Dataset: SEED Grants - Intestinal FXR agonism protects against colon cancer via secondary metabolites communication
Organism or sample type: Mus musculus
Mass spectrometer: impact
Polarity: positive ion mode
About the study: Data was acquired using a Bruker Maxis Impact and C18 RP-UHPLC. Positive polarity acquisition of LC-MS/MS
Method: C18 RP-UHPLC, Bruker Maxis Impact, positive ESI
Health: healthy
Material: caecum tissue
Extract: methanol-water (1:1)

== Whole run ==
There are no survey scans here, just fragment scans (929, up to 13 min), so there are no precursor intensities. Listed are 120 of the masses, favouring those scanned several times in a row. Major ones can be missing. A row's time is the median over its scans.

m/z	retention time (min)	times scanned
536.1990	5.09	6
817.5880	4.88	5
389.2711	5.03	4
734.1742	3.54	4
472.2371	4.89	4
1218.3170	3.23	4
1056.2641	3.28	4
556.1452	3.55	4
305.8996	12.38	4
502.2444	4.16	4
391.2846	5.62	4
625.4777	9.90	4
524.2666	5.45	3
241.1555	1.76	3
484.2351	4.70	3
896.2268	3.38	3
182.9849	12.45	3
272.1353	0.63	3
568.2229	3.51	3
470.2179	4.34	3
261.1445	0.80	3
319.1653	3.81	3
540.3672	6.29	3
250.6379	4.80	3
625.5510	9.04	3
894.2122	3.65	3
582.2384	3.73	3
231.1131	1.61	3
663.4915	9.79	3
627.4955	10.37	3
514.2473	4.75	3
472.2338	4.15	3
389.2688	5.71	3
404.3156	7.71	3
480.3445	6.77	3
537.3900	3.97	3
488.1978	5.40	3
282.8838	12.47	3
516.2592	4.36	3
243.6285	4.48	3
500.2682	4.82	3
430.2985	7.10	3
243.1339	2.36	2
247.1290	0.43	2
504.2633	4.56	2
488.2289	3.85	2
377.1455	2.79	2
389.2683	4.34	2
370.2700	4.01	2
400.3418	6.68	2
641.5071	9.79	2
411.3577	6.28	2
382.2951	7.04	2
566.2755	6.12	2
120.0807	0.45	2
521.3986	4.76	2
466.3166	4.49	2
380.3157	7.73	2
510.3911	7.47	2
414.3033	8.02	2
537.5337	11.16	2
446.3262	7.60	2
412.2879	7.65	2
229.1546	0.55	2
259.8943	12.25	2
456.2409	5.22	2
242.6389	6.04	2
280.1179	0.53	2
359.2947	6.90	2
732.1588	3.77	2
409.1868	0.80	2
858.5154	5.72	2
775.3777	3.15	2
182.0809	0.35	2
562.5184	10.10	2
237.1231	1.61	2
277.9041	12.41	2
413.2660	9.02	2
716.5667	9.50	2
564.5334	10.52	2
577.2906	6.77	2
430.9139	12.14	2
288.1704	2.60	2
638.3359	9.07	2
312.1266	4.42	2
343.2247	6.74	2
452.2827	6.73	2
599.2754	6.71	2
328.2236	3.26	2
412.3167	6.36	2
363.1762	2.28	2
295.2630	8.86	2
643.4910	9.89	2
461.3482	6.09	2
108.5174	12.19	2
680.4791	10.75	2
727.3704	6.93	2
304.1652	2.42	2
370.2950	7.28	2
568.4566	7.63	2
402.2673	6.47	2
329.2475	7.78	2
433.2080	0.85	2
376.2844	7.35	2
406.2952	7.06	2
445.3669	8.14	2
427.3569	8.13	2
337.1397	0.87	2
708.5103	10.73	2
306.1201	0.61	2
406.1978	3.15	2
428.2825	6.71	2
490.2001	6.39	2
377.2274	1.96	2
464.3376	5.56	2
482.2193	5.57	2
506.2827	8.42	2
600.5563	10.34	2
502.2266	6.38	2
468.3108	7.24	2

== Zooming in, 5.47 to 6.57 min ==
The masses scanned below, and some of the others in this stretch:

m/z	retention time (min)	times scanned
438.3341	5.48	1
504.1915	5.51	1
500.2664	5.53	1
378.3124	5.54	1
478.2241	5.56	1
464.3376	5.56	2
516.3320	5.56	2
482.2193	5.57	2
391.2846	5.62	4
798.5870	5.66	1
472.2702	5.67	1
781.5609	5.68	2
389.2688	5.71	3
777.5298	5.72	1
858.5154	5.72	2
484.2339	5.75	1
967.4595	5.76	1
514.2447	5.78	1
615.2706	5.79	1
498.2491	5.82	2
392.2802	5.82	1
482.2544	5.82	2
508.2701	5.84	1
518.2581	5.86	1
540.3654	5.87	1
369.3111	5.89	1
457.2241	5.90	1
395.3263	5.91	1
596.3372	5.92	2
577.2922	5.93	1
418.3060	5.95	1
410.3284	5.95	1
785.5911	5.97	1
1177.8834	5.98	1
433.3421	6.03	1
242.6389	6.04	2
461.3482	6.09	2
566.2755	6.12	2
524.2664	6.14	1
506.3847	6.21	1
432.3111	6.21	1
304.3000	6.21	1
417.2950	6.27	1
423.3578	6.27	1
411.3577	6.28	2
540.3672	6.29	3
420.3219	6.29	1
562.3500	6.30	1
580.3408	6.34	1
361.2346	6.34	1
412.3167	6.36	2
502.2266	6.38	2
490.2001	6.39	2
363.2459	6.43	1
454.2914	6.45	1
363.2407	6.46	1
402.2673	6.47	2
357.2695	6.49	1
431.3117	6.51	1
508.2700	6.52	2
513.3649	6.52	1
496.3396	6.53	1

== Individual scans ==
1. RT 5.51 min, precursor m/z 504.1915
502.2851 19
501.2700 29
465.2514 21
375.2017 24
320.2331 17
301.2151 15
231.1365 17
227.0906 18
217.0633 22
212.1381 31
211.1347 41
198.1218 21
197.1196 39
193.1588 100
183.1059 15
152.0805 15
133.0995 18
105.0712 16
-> Formula: undetermined. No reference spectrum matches.

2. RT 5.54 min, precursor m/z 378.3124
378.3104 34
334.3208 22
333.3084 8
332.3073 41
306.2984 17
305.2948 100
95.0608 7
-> C22H40N3O2+; most likely C22H39N3O2 as [M+H]+. No structure assigned. Class: Carboxylic acids and derivatives.
Annotated peaks: 378.3104 C22H40N3O2+ precursor; 334.3208 C21H40N3+ (CO2 lost); 305.2948 C20H37N2+ (C2H3NO2 lost); 95.0608 C5H7N2+
Structure candidates for C22H39N3O2 [M+H]+, most likely first: CCCCCCCCCCCCCCCC1NC(C(=O)O)Cc2[nH]cnc21 (in silico), p=19%; none of these, p=81%

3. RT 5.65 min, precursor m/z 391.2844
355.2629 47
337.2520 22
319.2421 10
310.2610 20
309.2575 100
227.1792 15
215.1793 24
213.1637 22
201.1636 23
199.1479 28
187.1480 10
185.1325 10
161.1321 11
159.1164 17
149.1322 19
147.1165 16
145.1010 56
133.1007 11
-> C24H38O4, seen as [M+H]+. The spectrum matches 12-Ketolithocholic acid, C1CC2(C)C(CCC3C2CC(=O)C2(C)C(C(C)CCC(=O)O)CCC32)CC1O (MSI level 2). Isomers are not excluded. Class: Lipids and lipid-like molecules / Steroids and steroid derivatives.
Annotated peaks: 355.2629 C24H35O2+ (2 H2O lost); 337.2520 C24H33O+ (3 H2O lost); 319.2421 C24H31+; 309.2575 C23H33+; 227.1792 C17H23+; 215.1793 C16H23+; 213.1637 C16H21+; 201.1636 C15H21+; 199.1479 C15H19+; 187.1480 C14H19+; 185.1325 C14H17+; 161.1321 C12H17+; 159.1164 C12H15+; 149.1322 C11H17+; 147.1165 C11H15+; 145.1010 C11H13+; 133.1007 C10H13+

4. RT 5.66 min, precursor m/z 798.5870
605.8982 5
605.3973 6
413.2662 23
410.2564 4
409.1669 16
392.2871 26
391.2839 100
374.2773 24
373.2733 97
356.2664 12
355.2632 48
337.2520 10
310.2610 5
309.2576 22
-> Appears at about the same time as scan 3, and together they fit one molecule, C24H38O4, as [M+H]+ there and [2M+NH4]+ here. So this ion is probably C48H80NO8+.
Annotated peaks: 391.2839 C24H39O4+; 373.2733 C24H37O3+; 355.2632 C24H35O2+; 337.2520 C24H33O+; 309.2576 C23H33+

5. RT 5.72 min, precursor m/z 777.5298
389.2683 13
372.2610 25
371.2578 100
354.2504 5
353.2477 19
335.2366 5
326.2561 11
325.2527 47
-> Ion formula C48H73O8+; adduct and structure open. Class: Steroids and steroid derivatives.
Annotated peaks: 389.2683 C24H37O4+; 371.2578 C24H35O3+; 353.2477 C24H33O2+; 335.2366 C24H31O+; 325.2527 C23H33O+

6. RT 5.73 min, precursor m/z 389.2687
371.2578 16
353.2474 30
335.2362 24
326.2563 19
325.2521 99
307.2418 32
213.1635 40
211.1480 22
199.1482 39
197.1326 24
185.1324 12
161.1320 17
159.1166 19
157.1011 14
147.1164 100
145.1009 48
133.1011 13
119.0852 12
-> [M+H]+ of C24H36O4; best candidate, uncertain: 3,12-Diketocholanic acid, CC(CCC(=O)O)C1CCC2C3CCC4CC(=O)CCC4(C)C3CC(=O)C12C. Class: Steroids and steroid derivatives.
Annotated peaks: 371.2578 C24H35O3+ (H2O lost); 353.2474 C24H33O2+ (2 H2O lost); 335.2362 C24H31O+ (3 H2O lost); 325.2521 C23H33O+ (CH2O2 + H2O lost); 307.2418 C23H31+; 213.1635 C16H21+; 211.1480 C16H19+; 199.1482 C15H19+; 197.1326 C15H17+; 185.1324 C14H17+; 161.1320 C12H17+; 159.1166 C12H15+; 157.1011 C12H13+; 147.1164 C11H15+; 145.1009 C11H13+; 133.1011 C10H13+; 119.0852 C9H11+
Structure candidates for C24H36O4 [M+H]+, most likely first: 3,12-Diketocholanic acid, CC(CCC(=O)O)C1CCC2C3CCC4CC(=O)CCC4(C)C3CC(=O)C12C, p=69%; 7,12-Dioxo-5beta-cholan-24-oic acid, CC(CCC(=O)O)C1CCC2C3C(=O)CC4CCCCC4(C)C3CC(=O)C12C, p=3%; none of these, p=28%

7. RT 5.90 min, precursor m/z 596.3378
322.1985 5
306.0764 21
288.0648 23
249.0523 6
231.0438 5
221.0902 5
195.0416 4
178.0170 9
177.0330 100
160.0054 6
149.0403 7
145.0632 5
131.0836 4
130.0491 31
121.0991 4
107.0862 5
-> C30H50N3O7S+; most likely C30H49N3O7S as [M+H]+. No structure assigned.
Annotated peaks: 178.0170 C5H8NO4S+; 160.0054 C5H6NO3S+; 130.0491 C5H8NO3+; 107.0862 C8H11+
Structure candidates for C30H49N3O7S [M+H]+, most likely first: CC(C)=CCCC(C)=CCCC(C)=CCCC(C)=CCS(=O)CC(NC(=O)CCC(N)C(=O)O)C(=O)NCC(=O)O (in silico), p=21%; none of these, p=79%

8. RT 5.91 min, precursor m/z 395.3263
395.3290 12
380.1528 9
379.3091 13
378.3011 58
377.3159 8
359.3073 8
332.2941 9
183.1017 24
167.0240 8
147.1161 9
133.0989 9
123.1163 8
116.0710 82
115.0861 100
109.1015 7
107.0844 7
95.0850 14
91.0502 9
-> C23H43N2O3+; most likely C23H42N2O3 as [M+H]+. No structure assigned. Class: Carboxylic acids and derivatives.
Annotated peaks: 395.3290 C23H43N2O3+ precursor; 379.3091 C23H41NO3+•; 378.3011 C23H40NO3+ (NH3 lost); 377.3159 C23H41N2O2+ (H2O lost); 332.2941 C22H38NO+ (CH5NO2 lost); 183.1017 C10H15O3+; 147.1161 C11H15+; 123.1163 C9H15+; 116.0710 C5H10NO2+; 115.0861 C5H11N2O+; 109.1015 C8H13+; 107.0844 C8H11+; 95.0850 C7H11+; 91.0502 C2H7N2O2+

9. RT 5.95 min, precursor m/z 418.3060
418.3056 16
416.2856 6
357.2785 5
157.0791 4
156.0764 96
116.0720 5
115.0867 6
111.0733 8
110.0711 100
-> C24H40N3O3+; most likely C24H39N3O3 as [M+H]+. No structure assigned. Class: Carboxylic acids and derivatives.
Annotated peaks: 418.3056 C24H40N3O3+ precursor; 156.0764 C6H10N3O2+; 115.0867 C5H11N2O+; 110.0711 C5H8N3+

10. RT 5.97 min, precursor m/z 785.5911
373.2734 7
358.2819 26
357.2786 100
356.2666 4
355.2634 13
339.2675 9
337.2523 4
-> Ion formula C48H81O8+; adduct and structure open. Class: Steroids and steroid derivatives.
Annotated peaks: 373.2734 C24H37O3+; 357.2786 C24H37O2+; 355.2634 C24H35O2+; 339.2675 C24H35O+; 337.2523 C24H33O+

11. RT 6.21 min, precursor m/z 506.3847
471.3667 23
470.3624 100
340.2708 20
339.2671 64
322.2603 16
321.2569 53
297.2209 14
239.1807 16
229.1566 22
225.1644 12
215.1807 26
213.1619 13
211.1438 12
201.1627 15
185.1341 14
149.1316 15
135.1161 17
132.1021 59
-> [M+H]+, C30H51NO5, C1(C(C)CCC(=O)NC(C(=O)O)C(C)CC)CCC2C3CCC4CC(O)CCC4(C)C3CC(O)C12C, Ile-DCA [level 2] Isomers are not excluded.
Annotated peaks: 470.3624 C30H48NO3+ (2 H2O lost); 225.1644 C17H21+; 201.1627 C15H21+; 149.1316 C11H17+; 135.1161 C10H15+; 132.1021 C6H14NO2+

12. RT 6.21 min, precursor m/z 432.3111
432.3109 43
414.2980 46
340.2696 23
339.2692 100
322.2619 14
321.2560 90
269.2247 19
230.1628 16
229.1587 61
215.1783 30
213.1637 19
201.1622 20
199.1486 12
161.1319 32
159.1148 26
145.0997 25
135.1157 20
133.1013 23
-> Ion formula C26H42NO4+; adduct and structure open.
Annotated peaks: 432.3109 C26H42NO4+ precursor; 414.2980 C26H40NO3+ (H2O lost); 339.2692 C24H35O+ (C2H7NO3 lost); 321.2560 C24H33+; 229.1587 C16H21O+; 215.1783 C16H23+; 213.1637 C16H21+; 199.1486 C15H19+; 161.1319 C12H17+; 133.1013 C10H13+

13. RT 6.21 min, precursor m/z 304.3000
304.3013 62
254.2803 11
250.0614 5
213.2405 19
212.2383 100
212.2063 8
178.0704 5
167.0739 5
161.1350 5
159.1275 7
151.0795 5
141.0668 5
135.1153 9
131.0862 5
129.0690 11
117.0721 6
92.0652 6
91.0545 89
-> Ion formula C21H38N+; adduct and structure open.

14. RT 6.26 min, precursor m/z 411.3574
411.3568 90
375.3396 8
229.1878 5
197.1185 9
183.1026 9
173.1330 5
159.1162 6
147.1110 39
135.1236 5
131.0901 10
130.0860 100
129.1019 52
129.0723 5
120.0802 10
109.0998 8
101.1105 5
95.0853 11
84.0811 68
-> C24H47N2O3+; most likely C24H46N2O3 as [M+H]+. No structure assigned. Class: Carboxylic acids and derivatives. A better scan would help confirm this.
Annotated peaks: 411.3568 C24H47N2O3+ precursor; 173.1330 C13H17+; 159.1162 C12H15+; 130.0860 C6H12NO2+; 129.1019 C6H13N2O+; 120.0802 C8H10N+; 95.0853 C7H11+; 84.0811 C5H10N+

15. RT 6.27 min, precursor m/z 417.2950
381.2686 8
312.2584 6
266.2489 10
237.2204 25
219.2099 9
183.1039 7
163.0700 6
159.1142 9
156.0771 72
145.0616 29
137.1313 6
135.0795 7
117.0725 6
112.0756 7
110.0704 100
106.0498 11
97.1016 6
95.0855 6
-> Ion formula probably C21H41N2O6+. A better scan would help confirm this.
Annotated peaks: 237.2204 C16H29O+; 219.2099 C16H27+; 145.0616 C5H9N2O3+; 137.1313 C10H17+; 135.0795 C9H11O+; 106.0498 C3H8NO3+; 97.1016 C7H13+; 95.0855 C7H11+

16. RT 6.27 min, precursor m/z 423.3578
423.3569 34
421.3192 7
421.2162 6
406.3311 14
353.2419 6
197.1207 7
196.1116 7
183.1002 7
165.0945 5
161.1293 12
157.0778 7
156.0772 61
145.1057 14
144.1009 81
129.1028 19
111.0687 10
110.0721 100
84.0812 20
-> Ion formula probably C25H47N2O3+.
Annotated peaks: 423.3569 C25H47N2O3+ precursor; 406.3311 C25H44NO3+ (NH3 lost); 196.1116 C14H14N+; 144.1009 C7H14NO2+; 129.1028 C6H13N2O+; 84.0812 C5H10N+

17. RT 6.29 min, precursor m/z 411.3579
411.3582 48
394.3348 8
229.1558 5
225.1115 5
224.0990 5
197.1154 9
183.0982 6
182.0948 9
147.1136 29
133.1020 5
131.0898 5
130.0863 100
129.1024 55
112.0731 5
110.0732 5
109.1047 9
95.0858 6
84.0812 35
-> C24H47N2O3+; most likely C24H46N2O3 as [M+H]+. No structure assigned. Class: Carboxylic acids and derivatives. A better scan would help confirm this.
Annotated peaks: 411.3582 C24H47N2O3+ precursor; 130.0863 C6H12NO2+; 129.1024 C6H13N2O+; 95.0858 C7H11+; 84.0812 C5H10N+

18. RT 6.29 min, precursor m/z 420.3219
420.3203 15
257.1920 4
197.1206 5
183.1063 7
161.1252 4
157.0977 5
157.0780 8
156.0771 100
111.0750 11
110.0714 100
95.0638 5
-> A weak lead: FA 18:1 amide of histidine, C24H41N3O3, [M+H]+.
Annotated peaks: 420.3203 C24H42N3O3+ precursor; 157.0977 C7H13N2O2+; 156.0771 C6H10N3O2+; 110.0714 C5H8N3+

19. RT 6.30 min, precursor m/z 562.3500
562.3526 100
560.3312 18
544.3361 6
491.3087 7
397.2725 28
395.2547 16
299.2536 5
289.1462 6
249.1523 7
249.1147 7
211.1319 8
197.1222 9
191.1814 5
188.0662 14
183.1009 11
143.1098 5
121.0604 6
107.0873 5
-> Ion formula C33H49NNaO5+; adduct and structure open. A better scan would help confirm this.

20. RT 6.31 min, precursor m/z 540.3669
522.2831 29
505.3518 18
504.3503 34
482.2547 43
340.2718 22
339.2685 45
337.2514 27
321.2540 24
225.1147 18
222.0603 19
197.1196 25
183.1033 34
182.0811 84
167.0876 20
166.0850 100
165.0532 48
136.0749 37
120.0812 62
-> Ion formula probably C33H50NO5+.

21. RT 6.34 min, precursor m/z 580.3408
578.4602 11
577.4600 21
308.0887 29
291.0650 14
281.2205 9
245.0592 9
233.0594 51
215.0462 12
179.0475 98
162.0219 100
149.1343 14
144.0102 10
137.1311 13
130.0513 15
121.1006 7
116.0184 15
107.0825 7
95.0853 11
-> [M+H]+ of C30H49N3O6S; a weak lead is CC(C)=CCCC(C)=CCCC(C)=CCCC(C)=CCSCC(NC(=O)CCC(N)C(=O)O)C(=O)NCC(=O)O or something close to it. Class: Carboxylic acids and derivatives.
Annotated peaks: 162.0219 C5H8NO3S+; 121.1006 C9H13+; 95.0853 C7H11+

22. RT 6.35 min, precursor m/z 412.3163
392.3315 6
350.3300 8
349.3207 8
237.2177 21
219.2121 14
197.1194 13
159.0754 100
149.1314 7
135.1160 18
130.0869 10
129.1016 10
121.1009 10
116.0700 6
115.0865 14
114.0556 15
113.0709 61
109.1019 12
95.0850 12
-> A weak lead: FA 16:1 amide of citrulline, C22H41N3O4, [M+H]+.
Annotated peaks: 197.1194 C14H15N+•; 159.0754 C6H11N2O3+; 149.1314 C11H17+; 135.1160 C10H15+; 130.0869 C6H12NO2+; 129.1016 C6H13N2O+; 121.1009 C9H13+; 116.0700 C5H10NO2+; 115.0865 C5H11N2O+; 114.0556 C5H8NO2+; 113.0709 C5H9N2O+; 109.1019 C8H13+; 95.0850 C7H11+

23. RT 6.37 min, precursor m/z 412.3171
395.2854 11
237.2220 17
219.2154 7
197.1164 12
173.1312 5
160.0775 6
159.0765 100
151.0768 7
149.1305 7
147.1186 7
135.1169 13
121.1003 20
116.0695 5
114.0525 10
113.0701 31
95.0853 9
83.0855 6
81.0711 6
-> C22H42N3O4+; most likely C22H41N3O4 as [M+H]+. No structure assigned. Class: Carboxylic acids and derivatives.
Annotated peaks: 237.2220 C16H29O+; 197.1164 C11H17O3+; 159.0765 C6H11N2O3+; 135.1169 C10H15+; 121.1003 C9H13+; 113.0701 C5H9N2O+; 95.0853 C7H11+; 83.0855 C6H11+

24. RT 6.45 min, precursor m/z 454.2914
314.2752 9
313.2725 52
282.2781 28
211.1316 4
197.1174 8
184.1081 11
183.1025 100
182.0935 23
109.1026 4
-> Fragments are those of a lysophosphatidylethanolamine. Mass fits LPE 16:0, C21H44NO7P, as [M+H]+. The spectrum gives chain length, not branching or attachment site.
Annotated peaks: 313.2725 C19H37O3+; 282.2781 C18H36NO+; 197.1174 C11H17O3+; 182.0935 C6H17NO3P+

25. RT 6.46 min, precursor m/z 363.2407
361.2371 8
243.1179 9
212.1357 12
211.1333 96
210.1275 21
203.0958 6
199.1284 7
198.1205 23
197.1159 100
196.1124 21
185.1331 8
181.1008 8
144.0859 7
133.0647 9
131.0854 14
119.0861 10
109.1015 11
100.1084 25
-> Fragments with one fitting formula: 131.0854 C10H11+, 109.1015 C8H13+. Formula: undetermined. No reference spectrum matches.

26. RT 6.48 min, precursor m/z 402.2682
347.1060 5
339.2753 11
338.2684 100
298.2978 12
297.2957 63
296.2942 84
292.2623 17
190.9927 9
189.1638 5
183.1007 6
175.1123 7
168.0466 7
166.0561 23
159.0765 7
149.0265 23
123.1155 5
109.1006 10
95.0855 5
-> C21H40NO4S+; most likely C21H39NO4S as [M+H]+. No structure assigned. Class: Carboxylic acids and derivatives.
Annotated peaks: 338.2684 C20H36NO3+ (CH4OS lost); 296.2942 C19H38NO+; 292.2623 C19H34NO+; 189.1638 C14H21+; 183.1007 C10H15O3+; 175.1123 C12H15O+; 168.0466 C8H10NOS+; 149.0265 C5H9O3S+; 109.1006 C8H13+; 95.0855 C7H11+

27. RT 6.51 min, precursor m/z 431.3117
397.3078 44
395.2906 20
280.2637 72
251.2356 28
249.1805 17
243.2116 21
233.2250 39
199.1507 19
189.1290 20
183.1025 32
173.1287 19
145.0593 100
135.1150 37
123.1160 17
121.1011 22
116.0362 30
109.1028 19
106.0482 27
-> Ion formula C22H43N2O6+; adduct and structure open. A better scan would help confirm this.

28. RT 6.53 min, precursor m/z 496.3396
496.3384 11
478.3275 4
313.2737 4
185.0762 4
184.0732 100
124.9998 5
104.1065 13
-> Fragments are those of a lysophosphatidylcholine. Mass fits LPC 16:0, C24H50NO7P, as [M+H]+. Branching and the place of the chain on the backbone are not determined.
Annotated peaks: 496.3384 C24H51NO7P+ precursor; 478.3275 C24H49NO6P+ (H2O lost); 313.2737 C19H37O3+; 184.0732 C5H15NO4P+; 124.9998 C2H6O4P+; 104.1065 C5H14NO+

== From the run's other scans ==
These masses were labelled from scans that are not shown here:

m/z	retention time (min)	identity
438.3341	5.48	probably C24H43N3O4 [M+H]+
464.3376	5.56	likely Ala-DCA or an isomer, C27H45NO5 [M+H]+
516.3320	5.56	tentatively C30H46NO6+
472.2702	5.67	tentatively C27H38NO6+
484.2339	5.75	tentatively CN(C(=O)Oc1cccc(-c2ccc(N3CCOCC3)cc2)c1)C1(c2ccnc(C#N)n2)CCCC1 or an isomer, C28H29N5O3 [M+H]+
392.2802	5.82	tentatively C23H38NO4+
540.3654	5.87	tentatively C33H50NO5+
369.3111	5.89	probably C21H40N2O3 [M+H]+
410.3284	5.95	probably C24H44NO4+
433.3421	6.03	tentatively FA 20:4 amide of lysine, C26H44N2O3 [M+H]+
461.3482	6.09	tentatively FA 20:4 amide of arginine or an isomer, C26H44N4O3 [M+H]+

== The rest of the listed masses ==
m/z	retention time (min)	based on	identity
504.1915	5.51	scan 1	not assigned
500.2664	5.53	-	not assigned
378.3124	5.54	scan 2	probably C22H39N3O2 [M+H]+
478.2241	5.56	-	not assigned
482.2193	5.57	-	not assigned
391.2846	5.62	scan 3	putatively 12-Ketolithocholic acid, C24H38O4 [M+H]+
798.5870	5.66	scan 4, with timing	probably [2M+NH4]+ of the molecule that gives 391.2846 (putatively 12-Ketolithocholic acid)
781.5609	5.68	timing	probably [2M+H]+ of the molecule that gives 391.2846 (putatively 12-Ketolithocholic acid)
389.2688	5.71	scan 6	tentatively 3,12-Diketocholanic acid, C24H36O4 [M+H]+
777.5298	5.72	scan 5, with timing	probably [2M+H]+ of the molecule that gives 389.2688 (tentatively 3,12-Diketocholanic acid)
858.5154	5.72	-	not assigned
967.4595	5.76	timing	probably [2M+H]+ of the molecule that gives 484.2339 (C28H29N5O3)
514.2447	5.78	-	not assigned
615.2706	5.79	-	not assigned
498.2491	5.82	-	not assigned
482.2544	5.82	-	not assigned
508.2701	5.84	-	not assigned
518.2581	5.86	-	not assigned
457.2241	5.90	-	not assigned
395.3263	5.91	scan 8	probably C23H42N2O3 [M+H]+
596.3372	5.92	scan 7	probably C30H49N3O7S [M+H]+
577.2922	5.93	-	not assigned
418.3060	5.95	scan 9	probably C24H39N3O3 [M+H]+
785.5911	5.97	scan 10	C48H81O8+
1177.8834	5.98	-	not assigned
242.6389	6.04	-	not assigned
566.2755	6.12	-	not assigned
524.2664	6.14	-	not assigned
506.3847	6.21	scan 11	putatively Ile-DCA or an isomer, C30H51NO5 [M+H]+
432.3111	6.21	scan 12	C26H42NO4+
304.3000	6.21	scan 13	probably C21H38N+
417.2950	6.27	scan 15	tentatively C21H41N2O6+
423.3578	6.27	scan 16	tentatively C25H47N2O3+
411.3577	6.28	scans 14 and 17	probably C24H46N2O3 [M+H]+
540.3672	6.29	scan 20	tentatively C33H50NO5+
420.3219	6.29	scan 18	tentatively FA 18:1 amide of histidine, C24H41N3O3 [M+H]+
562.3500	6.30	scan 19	probably C33H49NNaO5+
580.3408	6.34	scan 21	tentatively CC(C)=CCCC(C)=CCCC(C)=CCCC(C)=CCSCC(NC(=O)CCC(N)C(=O)O)C(=O)NCC(=O)O or an isomer, C30H49N3O6S [M+H]+
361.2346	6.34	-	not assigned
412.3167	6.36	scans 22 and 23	tentatively FA 16:1 amide of citrulline, C22H41N3O4 [M+H]+
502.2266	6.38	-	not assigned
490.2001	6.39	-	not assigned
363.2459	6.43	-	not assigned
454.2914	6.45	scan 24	LPE 16:0, C21H44NO7P [M+H]+
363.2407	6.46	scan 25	not assigned
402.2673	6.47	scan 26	probably C21H39NO4S [M+H]+
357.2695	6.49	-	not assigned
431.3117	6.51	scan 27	probably C22H43N2O6+
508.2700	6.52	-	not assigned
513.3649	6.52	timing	probably [M+NH4]+ of the molecule that gives 496.3396 (LPC 16:0)
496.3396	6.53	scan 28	LPC 16:0, C24H50NO7P [M+H]+

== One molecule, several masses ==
- At 5.62 min, 3 masses probably come from one molecule, putatively 12-Ketolithocholic acid (C24H38O4): 391.2846 [M+H]+, 781.5609 [2M+H]+ and 798.5870 [2M+NH4]+.
- At 5.71 min, 2 masses probably come from one molecule, tentatively 3,12-Diketocholanic acid (C24H36O4): 389.2688 [M+H]+ and 777.5298 [2M+H]+.
- At 5.75 min, 2 masses probably come from one molecule, tentatively CN(C(=O)Oc1cccc(-c2ccc(N3CCOCC3)cc2)c1)C1(c2ccnc(C#N)n2)CCCC1 or an isomer (C28H29N5O3): 484.2339 [M+H]+ and 967.4595 [2M+H]+.
- At 6.53 min, 2 masses probably come from one molecule, LPC 16:0 (C24H50NO7P): 496.3396 [M+H]+ and 513.3649 [M+NH4]+.